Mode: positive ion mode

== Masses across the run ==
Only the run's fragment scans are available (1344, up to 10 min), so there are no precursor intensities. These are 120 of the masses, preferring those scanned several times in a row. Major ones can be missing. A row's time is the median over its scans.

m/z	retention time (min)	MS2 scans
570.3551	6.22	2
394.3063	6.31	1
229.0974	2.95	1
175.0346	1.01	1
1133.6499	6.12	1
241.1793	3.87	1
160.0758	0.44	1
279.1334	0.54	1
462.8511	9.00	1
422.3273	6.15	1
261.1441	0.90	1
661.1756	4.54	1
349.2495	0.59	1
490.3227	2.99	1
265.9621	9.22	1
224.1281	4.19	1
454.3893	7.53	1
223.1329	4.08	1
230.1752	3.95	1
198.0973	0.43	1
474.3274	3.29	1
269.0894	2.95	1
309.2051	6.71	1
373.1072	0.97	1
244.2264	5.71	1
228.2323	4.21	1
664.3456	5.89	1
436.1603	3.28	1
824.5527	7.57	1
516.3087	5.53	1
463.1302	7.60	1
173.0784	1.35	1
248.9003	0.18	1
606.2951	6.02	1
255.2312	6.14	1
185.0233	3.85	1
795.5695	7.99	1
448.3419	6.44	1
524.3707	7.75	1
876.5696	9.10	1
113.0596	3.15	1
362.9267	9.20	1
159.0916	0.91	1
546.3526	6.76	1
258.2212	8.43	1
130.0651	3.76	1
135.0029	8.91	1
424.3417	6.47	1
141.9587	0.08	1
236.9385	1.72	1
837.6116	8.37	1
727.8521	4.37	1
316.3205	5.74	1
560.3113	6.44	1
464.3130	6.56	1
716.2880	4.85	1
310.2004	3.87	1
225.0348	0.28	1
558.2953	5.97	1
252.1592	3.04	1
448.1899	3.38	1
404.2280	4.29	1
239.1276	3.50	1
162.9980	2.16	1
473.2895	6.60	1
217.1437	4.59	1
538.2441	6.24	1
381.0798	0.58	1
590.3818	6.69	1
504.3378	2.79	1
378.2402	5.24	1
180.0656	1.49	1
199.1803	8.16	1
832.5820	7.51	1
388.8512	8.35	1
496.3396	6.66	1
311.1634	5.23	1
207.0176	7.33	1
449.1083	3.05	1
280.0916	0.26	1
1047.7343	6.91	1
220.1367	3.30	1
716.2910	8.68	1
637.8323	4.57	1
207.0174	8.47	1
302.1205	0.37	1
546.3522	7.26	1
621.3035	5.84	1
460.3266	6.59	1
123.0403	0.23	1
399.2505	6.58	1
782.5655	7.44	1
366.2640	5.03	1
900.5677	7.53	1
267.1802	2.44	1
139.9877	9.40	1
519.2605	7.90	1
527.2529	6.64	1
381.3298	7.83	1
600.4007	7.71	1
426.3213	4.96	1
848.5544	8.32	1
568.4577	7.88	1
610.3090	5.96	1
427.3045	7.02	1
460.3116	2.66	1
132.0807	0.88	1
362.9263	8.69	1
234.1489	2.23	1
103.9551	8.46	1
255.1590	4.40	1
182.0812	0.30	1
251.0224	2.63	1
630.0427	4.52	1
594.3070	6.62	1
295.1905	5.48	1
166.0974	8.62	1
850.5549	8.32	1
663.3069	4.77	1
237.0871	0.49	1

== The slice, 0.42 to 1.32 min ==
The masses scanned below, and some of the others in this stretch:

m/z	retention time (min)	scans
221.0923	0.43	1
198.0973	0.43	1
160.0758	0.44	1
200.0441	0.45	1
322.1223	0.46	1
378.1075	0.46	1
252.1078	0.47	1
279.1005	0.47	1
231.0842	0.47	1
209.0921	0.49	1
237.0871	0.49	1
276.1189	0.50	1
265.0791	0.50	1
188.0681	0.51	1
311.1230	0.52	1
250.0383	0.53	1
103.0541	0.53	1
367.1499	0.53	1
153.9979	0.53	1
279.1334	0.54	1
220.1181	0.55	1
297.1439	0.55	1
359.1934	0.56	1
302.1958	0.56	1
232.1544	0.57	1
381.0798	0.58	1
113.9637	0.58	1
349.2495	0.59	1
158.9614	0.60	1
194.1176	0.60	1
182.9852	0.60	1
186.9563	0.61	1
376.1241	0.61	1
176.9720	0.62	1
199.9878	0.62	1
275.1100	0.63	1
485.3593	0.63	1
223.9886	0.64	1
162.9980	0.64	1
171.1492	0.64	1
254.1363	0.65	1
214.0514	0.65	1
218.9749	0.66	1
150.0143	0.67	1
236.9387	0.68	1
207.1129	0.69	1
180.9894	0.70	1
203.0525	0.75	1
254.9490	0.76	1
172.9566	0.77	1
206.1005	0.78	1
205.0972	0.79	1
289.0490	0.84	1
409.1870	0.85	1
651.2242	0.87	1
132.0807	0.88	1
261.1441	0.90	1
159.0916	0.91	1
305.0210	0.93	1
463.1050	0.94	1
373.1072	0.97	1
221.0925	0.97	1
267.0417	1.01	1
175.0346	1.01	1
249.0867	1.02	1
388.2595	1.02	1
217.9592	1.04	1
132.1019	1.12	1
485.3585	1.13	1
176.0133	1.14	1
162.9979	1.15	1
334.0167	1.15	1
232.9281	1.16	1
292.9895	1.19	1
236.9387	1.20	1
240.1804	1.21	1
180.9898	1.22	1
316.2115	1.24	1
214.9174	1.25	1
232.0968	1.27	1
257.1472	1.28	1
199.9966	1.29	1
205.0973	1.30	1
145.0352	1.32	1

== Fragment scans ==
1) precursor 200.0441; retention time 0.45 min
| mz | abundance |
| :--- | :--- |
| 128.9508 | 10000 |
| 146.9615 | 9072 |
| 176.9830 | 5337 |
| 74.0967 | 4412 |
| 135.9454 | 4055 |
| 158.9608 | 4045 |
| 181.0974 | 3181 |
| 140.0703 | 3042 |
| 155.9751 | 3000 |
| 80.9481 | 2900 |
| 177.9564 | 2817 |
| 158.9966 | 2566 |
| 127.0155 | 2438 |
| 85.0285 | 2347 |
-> No confident formula. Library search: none.

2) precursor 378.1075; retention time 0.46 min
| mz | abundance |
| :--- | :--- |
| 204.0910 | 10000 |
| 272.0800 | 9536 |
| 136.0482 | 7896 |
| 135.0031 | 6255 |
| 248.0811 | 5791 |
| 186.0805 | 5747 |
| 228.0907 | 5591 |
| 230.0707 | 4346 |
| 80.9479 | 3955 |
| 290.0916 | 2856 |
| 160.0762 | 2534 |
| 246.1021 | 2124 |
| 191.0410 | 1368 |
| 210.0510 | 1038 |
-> No confident formula. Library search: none.

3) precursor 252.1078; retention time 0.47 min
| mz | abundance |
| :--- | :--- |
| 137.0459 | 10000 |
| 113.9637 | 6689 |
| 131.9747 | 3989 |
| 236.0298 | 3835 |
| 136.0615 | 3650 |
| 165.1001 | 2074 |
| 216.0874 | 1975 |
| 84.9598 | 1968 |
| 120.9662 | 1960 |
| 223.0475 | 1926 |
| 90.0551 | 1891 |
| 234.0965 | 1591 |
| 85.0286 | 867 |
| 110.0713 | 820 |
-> Composition C9H18NO7+; not identified further. A better scan would help confirm this.

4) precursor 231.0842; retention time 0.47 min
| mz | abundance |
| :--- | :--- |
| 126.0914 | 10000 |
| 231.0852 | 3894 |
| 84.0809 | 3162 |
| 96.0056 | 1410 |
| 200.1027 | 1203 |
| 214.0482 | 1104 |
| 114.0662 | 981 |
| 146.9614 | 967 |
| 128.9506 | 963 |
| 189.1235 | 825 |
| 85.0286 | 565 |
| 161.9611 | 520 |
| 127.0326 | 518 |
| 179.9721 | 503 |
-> By mass alone: 126.0914 C7H12NO+, 114.0662 C4H8N3O+, 84.0809 C5H10N+. No confident formula. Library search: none.

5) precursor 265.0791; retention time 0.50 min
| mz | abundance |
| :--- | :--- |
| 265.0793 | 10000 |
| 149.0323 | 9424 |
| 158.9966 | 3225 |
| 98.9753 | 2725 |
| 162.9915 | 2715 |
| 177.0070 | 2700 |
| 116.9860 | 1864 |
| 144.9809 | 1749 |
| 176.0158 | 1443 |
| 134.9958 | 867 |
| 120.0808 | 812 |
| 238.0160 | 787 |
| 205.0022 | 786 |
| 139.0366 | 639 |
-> Likely Thymidine, Cc1cn(C2CC(O)C(CO)O2)c(=O)[nH]c1=O (C10H14N2O5, [M+Na]+).

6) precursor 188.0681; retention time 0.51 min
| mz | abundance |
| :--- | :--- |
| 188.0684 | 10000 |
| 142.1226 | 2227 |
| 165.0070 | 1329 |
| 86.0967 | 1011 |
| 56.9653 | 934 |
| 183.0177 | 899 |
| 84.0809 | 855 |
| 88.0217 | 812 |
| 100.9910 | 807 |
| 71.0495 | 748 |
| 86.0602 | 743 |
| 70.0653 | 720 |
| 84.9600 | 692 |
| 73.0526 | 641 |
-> Composition C9H11NNaO2+; not identified further. Another ion of the same compound would help confirm this.

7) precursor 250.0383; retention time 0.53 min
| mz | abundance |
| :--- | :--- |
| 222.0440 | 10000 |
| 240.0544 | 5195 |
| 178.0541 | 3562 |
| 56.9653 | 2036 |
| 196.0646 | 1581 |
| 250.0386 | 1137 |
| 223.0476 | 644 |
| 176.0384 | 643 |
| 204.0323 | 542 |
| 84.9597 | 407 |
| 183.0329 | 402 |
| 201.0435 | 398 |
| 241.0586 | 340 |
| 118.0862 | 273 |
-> Reads as calcium adduct ion (CaC10H12NO4+). (p = 0.94)

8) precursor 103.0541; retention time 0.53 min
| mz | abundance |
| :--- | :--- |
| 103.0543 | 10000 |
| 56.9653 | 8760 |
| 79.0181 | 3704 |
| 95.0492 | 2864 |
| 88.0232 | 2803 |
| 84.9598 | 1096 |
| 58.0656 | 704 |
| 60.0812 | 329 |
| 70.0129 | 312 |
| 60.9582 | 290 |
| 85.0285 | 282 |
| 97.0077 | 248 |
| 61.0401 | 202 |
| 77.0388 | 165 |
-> Ion formula probably C8H7+. May be an in-source fragment. Much of the strong signal is not assigned to this ion.

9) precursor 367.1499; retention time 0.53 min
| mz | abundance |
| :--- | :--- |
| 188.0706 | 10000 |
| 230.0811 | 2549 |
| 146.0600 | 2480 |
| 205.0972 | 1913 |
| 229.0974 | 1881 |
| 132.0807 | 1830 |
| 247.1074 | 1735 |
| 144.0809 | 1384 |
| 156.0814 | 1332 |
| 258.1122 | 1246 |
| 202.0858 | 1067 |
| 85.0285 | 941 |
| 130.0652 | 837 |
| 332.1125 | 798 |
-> [M+H]+ of C17H22N2O7; best candidate, uncertain: Tryptophan 2-C-mannoside, NC(Cc1c(C2OC(CO)C(O)C(O)C2O)[nH]c2ccccc12)C(=O)O. (p = 0.52).
Chance of each structure for C17H22N2O7 [M+H]+:
Tryptophan 2-C-mannoside, NC(Cc1c(C2OC(CO)C(O)C(O)C2O)[nH]c2ccccc12)C(=O)O, p=52%
1-beta-D-Glucopyranosyl-L-tryptophan, NC(Cc1cn(C2OC(CO)C(O)C(O)C2O)c2ccccc12)C(=O)O, p=17%
something else, p=31%
Annotated peaks:
85.0285 = C4H5O2+
130.0652 = C9H8N+
132.0807 = C9H10N+
144.0809 = C10H10N+
146.0600 = C9H8NO+
156.0814 = C11H10N+
188.0706 = C11H10NO2+
202.0858 = C12H12NO2+
205.0972 = C11H13N2O2+
229.0974 = C13H13N2O2+
230.0811 = C13H12NO3+
247.1074 = C13H15N2O3+
258.1122 = C15H16NO3+
332.1125 = C17H18NO6+

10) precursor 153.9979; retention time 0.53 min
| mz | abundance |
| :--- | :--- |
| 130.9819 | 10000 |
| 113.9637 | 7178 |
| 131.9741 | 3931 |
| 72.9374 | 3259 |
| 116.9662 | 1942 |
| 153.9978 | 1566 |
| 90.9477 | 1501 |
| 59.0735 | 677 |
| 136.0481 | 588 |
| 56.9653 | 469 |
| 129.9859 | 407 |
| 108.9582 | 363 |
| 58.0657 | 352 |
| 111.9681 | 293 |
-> Likely inorganic or metal-containing ion. (p = 0.80)

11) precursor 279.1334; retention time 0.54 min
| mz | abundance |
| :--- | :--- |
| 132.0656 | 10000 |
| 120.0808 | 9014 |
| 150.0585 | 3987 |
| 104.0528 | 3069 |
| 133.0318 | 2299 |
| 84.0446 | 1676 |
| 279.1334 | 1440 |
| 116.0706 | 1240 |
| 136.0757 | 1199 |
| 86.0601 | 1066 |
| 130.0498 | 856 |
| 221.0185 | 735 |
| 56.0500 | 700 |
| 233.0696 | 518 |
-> Likely NC(Cc1ccccc1)C(=O)N1CC(O)CC1C(=O)O or a close isomer (C14H18N2O4, [M+H]+). (p = 0.76). Class: Carboxylic acids and derivatives.
Annotated peaks:
56.0500 = C3H6N+
84.0446 = C4H6NO+
86.0601 = C4H8NO+
116.0706 = C5H10NO2+
120.0808 = C8H10N+
130.0498 = C5H8NO3+
132.0656 = C5H10NO3+
136.0757 = C8H10NO+
279.1334 = precursor

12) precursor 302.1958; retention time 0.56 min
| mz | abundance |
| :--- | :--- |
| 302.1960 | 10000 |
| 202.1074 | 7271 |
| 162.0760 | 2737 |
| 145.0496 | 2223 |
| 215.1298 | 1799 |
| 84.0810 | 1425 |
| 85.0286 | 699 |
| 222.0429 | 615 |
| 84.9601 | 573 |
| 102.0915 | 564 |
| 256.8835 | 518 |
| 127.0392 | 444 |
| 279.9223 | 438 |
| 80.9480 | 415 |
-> [M+H]+ of C15H27NO5; best candidate, uncertain: CC1(C)CC(O)CC(C)(C)N1CCOC(=O)CCC(=O)O. (p = 0.70).
Chance of each structure for C15H27NO5 [M+H]+:
CC1(C)CC(O)CC(C)(C)N1CCOC(=O)CCC(=O)O, p=70%
something else, p=30%
Annotated peaks:
84.0810 = C5H10N+
85.0286 = C4H5O2+
102.0915 = C5H12NO+
127.0392 = C6H7O3+
145.0496 = C6H9O4+
162.0760 = C6H12NO4+
202.1074 = C9H16NO4+
215.1298 = C14H17NO+•
302.1960 = precursor

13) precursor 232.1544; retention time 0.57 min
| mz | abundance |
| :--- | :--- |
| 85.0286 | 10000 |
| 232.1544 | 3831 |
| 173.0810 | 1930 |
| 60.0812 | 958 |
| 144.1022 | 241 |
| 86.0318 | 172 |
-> Level 3: CAR 4:0 | C11H21NO4 | [M+H]+. The spectrum gives chain length, not branching or attachment site.
Annotated peaks:
60.0812 = C3H10N+
85.0286 = C4H5O2+
173.0810 = C8H13O4+
232.1544 = precursor

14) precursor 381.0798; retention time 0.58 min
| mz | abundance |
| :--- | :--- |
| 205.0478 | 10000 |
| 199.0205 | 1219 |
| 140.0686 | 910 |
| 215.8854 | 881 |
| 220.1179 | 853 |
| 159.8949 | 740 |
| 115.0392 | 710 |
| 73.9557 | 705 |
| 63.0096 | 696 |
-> Ion formula probably C15H18NaO10+. A better scan would help confirm this. (p = 0.73).
Annotated peaks:
115.0392 = C5H7O3+
199.0205 = C6H8NaO6+
205.0478 = C9H10NaO4+

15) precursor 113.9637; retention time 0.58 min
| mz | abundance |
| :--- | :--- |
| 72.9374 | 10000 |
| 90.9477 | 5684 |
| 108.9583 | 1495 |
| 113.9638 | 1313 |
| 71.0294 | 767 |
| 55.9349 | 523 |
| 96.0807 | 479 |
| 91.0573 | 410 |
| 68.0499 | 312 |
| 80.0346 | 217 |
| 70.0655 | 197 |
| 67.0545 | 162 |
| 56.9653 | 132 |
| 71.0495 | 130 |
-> Reads as iron adduct ion (FeC2H4NO+). (p = 0.97)

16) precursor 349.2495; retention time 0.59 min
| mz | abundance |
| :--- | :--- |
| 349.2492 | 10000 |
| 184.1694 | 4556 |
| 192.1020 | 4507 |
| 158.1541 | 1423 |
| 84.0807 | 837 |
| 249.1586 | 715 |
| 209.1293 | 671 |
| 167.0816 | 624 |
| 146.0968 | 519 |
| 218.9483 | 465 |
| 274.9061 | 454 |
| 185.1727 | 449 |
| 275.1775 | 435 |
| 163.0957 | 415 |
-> C20H33N2O3+; most likely C20H32N2O3 as [M+H]+. No structure assigned. (p = 0.86).
Chance of each structure for C20H32N2O3 [M+H]+:
CC1(C)CC(O)CC(C)(C)N1CCNC(Cc1ccccc1)C(=O)O (in silico), p=22%
something else, p=78%
Annotated peaks:
84.0807 = C5H10N+
146.0968 = C10H12N+
158.1541 = C9H20NO+
167.0816 = C8H11N2O2+
184.1694 = C11H22NO+
192.1020 = C11H14NO2+
209.1293 = C11H17N2O2+
349.2492 = precursor

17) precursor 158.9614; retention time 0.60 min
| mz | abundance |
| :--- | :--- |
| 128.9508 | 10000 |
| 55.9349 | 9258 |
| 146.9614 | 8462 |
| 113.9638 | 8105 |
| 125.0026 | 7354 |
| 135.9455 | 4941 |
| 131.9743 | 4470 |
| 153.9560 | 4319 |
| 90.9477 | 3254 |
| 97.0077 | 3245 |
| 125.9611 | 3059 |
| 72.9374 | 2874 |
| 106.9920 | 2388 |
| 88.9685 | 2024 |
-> Likely salt cluster ion. (p = 0.80)

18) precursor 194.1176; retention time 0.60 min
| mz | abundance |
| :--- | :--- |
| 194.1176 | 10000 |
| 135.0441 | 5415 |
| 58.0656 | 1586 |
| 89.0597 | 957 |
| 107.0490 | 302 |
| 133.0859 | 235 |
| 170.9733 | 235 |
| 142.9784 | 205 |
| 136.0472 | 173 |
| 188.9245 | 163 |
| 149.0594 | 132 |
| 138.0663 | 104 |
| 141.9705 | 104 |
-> [M]+ of C11H16NO2; best candidate, uncertain: (4-carboxyphenyl)methyl-trimethylazanium, C[N+](C)(C)Cc1ccc(C(=O)O)cc1. (p = 0.56).
Chance of each structure for C11H16NO2 [M]+:
(4-carboxyphenyl)methyl-trimethylazanium, C[N+](C)(C)Cc1ccc(C(=O)O)cc1, p=56%
(3-carboxyphenyl)methyl-trimethylazanium, C[N+](C)(C)Cc1cccc(C(=O)O)c1, p=6%
something else, p=38%
Annotated peaks:
58.0656 = C3H8N+
107.0490 = C7H7O+
135.0441 = C8H7O2+
194.1176 = precursor

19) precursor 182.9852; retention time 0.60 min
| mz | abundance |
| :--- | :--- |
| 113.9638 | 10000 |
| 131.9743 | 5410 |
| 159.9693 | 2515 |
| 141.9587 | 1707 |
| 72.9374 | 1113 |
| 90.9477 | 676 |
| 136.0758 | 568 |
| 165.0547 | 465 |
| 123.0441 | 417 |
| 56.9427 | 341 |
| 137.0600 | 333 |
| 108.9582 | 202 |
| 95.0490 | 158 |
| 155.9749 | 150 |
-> Likely inorganic or metal-containing ion. (p = 0.80)

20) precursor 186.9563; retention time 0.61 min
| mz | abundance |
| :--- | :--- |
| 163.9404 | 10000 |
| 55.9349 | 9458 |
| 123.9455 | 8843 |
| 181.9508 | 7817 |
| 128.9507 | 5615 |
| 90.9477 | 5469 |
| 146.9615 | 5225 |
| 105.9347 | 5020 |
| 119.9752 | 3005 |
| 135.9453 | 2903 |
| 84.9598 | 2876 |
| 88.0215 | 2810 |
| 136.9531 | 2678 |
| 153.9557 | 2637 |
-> Likely inorganic or metal-containing ion. (p = 0.80)

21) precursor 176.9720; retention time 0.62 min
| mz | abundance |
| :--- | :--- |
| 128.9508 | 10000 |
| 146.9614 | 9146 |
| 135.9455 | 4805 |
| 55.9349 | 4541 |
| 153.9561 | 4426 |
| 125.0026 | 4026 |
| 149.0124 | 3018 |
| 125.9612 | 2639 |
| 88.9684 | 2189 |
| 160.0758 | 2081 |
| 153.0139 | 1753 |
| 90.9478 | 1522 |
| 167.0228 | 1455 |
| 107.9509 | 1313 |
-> Likely inorganic or metal-containing ion. (p = 0.80)

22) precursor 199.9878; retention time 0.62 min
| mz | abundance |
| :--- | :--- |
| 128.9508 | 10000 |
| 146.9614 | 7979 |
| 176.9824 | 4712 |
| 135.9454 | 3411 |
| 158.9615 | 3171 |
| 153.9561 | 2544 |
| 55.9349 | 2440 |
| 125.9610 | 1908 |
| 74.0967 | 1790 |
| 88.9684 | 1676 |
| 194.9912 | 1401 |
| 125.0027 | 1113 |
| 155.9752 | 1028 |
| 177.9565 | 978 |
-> Likely inorganic or metal-containing ion. (p = 0.80)

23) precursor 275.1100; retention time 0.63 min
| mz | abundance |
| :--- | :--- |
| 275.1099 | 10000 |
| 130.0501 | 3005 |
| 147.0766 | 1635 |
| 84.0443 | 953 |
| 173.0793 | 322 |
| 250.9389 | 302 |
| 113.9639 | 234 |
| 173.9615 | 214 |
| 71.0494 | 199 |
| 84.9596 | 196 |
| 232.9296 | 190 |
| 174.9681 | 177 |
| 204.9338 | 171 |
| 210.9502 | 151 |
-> By mass alone: 147.0766 C5H11N2O3+, 130.0501 C5H8NO3+, 84.0443 C4H6NO+, 71.0494 C4H7O+. No confident formula. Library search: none.

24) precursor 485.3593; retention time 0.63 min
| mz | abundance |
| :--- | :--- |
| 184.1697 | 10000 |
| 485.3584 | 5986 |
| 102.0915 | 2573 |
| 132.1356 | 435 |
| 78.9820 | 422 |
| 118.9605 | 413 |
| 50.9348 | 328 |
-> [M+H]+ of C26H48N2O6; best candidate, uncertain: CC1(C)CC(OC(=O)CCC(=O)OC2CC(C)(C)N(CCO)C(C)(C)C2)CC(C)(C)N1CCO. A better scan would help confirm this. (p = 0.57).
Chance of each structure for C26H48N2O6 [M+H]+:
CC1(C)CC(OC(=O)CCC(=O)OC2CC(C)(C)N(CCO)C(C)(C)C2)CC(C)(C)N1CCO, p=57%
CCON1C(C)(C)CC(OC(=O)CCC(=O)OC2CC(C)(C)N(OCC)C(C)(C)C2)CC1(C)C, p=4%
something else, p=39%
Annotated peaks:
102.0915 = C5H12NO+
184.1697 = C11H22NO+
485.3584 = precursor

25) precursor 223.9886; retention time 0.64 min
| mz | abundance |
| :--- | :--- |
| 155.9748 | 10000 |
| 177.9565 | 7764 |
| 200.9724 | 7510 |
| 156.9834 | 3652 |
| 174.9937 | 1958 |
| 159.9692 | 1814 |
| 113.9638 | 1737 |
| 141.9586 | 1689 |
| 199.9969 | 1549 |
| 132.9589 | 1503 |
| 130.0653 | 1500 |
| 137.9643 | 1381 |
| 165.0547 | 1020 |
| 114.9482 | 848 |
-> Likely inorganic or metal-containing ion. (p = 0.80)

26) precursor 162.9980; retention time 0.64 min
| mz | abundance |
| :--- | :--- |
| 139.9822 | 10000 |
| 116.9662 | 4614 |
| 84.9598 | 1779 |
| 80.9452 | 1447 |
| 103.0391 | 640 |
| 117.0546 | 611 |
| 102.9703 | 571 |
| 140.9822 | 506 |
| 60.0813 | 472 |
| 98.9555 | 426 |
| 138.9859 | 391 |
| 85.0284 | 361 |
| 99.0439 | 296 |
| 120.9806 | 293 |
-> Likely inorganic or metal-containing ion. A better scan would help confirm this. (p = 0.78)

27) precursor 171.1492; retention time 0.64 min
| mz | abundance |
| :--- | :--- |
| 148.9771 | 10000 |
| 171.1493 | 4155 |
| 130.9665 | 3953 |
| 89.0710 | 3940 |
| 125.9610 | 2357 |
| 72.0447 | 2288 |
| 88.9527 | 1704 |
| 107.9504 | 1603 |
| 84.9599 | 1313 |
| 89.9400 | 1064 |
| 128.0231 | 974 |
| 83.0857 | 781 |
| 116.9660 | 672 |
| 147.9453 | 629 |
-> Ion formula probably C9H19N2O+. Much of the strong signal is not assigned to this ion.

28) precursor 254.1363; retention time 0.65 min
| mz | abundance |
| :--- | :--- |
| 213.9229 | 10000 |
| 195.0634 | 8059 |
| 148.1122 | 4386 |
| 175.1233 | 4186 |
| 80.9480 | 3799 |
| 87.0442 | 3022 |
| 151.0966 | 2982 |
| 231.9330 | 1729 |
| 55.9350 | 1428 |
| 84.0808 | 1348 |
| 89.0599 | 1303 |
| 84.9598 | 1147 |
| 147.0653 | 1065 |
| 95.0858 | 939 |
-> Elutes with scan 13, and together they fit one molecule, C11H21NO4, as [M+H]+ there and [M+Na]+ here. So this ion is probably C11H21NNaO4+.

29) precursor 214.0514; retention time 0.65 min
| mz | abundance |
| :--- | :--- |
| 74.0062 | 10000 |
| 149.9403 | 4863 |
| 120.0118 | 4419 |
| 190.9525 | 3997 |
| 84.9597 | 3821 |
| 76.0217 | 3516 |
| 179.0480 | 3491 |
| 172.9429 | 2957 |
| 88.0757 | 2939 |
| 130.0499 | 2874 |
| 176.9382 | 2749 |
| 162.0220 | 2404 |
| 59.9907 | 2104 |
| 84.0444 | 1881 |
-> Ion formula probably C7H13NNaO3S+. Another ion of the same compound would help confirm this. (p = 0.59).
Annotated peaks:
59.9907 = CH2NS+
74.0062 = C2H4NS+
76.0217 = C2H6NS+
84.0444 = C4H6NO+
88.0757 = C4H10NO+
120.0118 = C3H6NO2S+
130.0499 = C5H8NO3+
162.0220 = C5H8NO3S+

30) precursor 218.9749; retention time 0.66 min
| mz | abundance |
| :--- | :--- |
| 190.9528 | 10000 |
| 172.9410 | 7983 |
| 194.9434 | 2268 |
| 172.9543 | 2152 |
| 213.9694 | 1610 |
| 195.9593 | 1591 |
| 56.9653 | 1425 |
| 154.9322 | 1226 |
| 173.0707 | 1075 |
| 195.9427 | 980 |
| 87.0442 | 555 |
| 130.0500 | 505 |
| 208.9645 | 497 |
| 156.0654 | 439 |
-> Likely inorganic or metal-containing ion. (p = 0.80)

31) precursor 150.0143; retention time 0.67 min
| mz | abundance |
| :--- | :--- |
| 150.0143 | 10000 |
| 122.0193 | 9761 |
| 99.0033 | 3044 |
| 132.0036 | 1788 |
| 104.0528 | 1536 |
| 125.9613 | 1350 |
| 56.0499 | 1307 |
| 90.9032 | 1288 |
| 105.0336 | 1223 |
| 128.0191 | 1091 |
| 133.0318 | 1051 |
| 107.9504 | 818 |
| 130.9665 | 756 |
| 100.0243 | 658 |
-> Losses from the precursor: H2O to 132.0036, CO to 122.0193. No confident formula. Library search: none.

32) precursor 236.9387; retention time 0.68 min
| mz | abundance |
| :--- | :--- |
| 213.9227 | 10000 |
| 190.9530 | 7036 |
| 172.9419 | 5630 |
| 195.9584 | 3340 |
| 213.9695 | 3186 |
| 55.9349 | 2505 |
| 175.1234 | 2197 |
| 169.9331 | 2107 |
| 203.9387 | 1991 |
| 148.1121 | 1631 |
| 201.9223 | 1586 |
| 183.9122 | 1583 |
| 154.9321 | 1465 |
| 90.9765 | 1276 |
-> Likely inorganic or metal-containing ion. (p = 0.80)

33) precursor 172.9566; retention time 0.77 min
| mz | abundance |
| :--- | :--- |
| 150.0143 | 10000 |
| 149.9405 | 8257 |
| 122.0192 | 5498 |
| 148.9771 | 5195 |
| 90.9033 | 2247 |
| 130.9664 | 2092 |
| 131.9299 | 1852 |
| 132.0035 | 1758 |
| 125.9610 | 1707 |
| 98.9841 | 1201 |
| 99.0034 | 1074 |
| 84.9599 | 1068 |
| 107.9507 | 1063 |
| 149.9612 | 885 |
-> Likely inorganic or metal-containing ion. (p = 0.80)

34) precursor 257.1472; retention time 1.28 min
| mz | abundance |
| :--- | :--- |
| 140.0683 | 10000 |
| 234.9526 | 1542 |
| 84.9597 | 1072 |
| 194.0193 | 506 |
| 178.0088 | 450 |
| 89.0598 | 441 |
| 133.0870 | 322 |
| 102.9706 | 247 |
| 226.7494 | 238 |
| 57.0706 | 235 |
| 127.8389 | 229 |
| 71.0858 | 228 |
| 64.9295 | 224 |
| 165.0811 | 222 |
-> Composition C10H22N2NaO4+; not identified further. (p = 0.96). Class: Carboxylic acids and derivatives.
Annotated peaks:
89.0598 = C4H9O2+
140.0683 = C5H11NNaO2+

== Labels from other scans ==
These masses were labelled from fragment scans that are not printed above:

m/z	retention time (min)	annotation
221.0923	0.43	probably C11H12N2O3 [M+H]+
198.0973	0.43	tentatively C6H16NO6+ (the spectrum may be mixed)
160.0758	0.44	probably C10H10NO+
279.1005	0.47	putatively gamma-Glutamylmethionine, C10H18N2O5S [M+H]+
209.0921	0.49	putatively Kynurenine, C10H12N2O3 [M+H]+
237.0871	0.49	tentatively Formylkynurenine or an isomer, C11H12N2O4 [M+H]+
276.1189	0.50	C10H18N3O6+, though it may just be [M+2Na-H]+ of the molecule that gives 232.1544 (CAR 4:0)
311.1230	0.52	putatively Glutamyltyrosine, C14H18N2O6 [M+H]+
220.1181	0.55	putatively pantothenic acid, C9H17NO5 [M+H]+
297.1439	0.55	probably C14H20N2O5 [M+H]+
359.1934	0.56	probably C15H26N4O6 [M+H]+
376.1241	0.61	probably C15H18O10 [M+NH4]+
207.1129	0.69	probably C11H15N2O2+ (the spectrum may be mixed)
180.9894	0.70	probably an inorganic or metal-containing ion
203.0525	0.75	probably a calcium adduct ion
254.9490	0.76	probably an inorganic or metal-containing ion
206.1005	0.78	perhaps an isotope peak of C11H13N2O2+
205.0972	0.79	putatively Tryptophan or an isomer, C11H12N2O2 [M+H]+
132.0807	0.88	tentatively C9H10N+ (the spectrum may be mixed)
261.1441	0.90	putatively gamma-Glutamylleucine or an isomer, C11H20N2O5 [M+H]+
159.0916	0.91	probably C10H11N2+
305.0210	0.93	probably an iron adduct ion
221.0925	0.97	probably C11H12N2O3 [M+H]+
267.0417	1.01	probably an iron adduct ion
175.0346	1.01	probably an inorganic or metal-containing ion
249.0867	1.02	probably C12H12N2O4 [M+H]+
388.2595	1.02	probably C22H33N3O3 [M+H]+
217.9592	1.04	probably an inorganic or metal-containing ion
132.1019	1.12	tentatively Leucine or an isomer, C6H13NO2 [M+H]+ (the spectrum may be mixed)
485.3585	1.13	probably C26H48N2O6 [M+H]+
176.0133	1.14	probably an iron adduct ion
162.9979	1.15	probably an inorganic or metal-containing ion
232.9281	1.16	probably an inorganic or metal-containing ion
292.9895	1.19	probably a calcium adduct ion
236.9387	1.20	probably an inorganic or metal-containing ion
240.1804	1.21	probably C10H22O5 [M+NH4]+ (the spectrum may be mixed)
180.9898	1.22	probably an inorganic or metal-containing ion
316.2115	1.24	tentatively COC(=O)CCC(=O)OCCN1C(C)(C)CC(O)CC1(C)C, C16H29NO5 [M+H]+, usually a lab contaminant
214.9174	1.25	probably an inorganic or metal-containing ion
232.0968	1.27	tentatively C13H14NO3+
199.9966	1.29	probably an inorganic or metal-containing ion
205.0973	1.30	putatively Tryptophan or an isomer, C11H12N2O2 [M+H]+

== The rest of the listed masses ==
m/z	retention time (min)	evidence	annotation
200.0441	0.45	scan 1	unknown
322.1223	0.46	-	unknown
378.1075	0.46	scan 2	unknown
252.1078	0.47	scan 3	probably C9H18NO7+
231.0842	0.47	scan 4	unknown
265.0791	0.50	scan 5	likely Thymidine, C10H14N2O5 [M+Na]+
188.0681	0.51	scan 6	probably C9H11NNaO2+
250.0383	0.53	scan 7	probably a calcium adduct ion
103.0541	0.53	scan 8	tentatively C8H7+ (the spectrum may be mixed)
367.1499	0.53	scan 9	tentatively Tryptophan 2-C-mannoside, C17H22N2O7 [M+H]+
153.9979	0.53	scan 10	probably an inorganic or metal-containing ion
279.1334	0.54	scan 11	likely NC(Cc1ccccc1)C(=O)N1CC(O)CC1C(=O)O or an isomer, C14H18N2O4 [M+H]+
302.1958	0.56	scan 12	tentatively CC1(C)CC(O)CC(C)(C)N1CCOC(=O)CCC(=O)O, C15H27NO5 [M+H]+, usually a lab contaminant
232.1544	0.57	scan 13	CAR 4:0, C11H21NO4 [M+H]+
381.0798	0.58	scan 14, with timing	probably [M+Na]+ of the molecule that gives 376.1241 (C15H18O10)
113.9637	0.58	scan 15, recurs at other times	probably an iron adduct ion (perhaps background, or a peak's tail)
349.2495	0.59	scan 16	probably C20H32N2O3 [M+H]+
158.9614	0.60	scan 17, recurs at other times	probably a salt cluster ion (perhaps background, or a peak's tail)
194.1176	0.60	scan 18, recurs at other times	tentatively (4-carboxyphenyl)methyl-trimethylazanium, C11H16NO2 [M]+, usually a lab contaminant (perhaps background, or a peak's tail)
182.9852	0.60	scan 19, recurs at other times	probably an inorganic or metal-containing ion (perhaps background, or a peak's tail)
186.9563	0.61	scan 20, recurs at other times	probably an inorganic or metal-containing ion (perhaps background, or a peak's tail)
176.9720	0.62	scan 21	probably an inorganic or metal-containing ion
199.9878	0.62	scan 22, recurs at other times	probably an inorganic or metal-containing ion (perhaps background, or a peak's tail)
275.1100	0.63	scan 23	unknown
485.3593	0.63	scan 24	tentatively CC1(C)CC(OC(=O)CCC(=O)OC2CC(C)(C)N(CCO)C(C)(C)C2)CC(C)(C)N1CCO, C26H48N2O6 [M+H]+, usually a lab contaminant
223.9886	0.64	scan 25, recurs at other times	probably an inorganic or metal-containing ion (perhaps background, or a peak's tail)
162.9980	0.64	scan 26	probably an inorganic or metal-containing ion
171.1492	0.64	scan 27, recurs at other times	tentatively C9H19N2O+ (the spectrum may be mixed) (perhaps background, or a peak's tail)
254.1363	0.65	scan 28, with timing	probably [M+Na]+ of the molecule that gives 232.1544 (CAR 4:0)
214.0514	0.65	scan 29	tentatively C7H13NNaO3S+
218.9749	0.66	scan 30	probably an inorganic or metal-containing ion
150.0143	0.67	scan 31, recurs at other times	unknown (perhaps background, or a peak's tail)
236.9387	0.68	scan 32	probably an inorganic or metal-containing ion
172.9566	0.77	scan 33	probably an inorganic or metal-containing ion
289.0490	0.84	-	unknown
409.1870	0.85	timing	probably [2M+H]+ of the molecule that gives 205.0972 (putatively Tryptophan or an isomer)
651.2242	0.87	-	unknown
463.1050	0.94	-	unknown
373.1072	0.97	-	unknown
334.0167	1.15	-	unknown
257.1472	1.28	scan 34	C10H22N2NaO4+
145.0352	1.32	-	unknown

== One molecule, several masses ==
- At 0.57 min, 2 masses probably come from one molecule, CAR 4:0 (C11H21NO4): 232.1544 [M+H]+ and 254.1363 [M+Na]+.
- At 0.61 min, 2 masses probably come from one molecule, C15H18O10: 376.1241 [M+NH4]+ and 381.0798 [M+Na]+.
- At 0.79 min, 2 masses probably come from one molecule, putatively Tryptophan or an isomer (C11H12N2O2): 205.0972 [M+H]+ and 409.1870 [2M+H]+.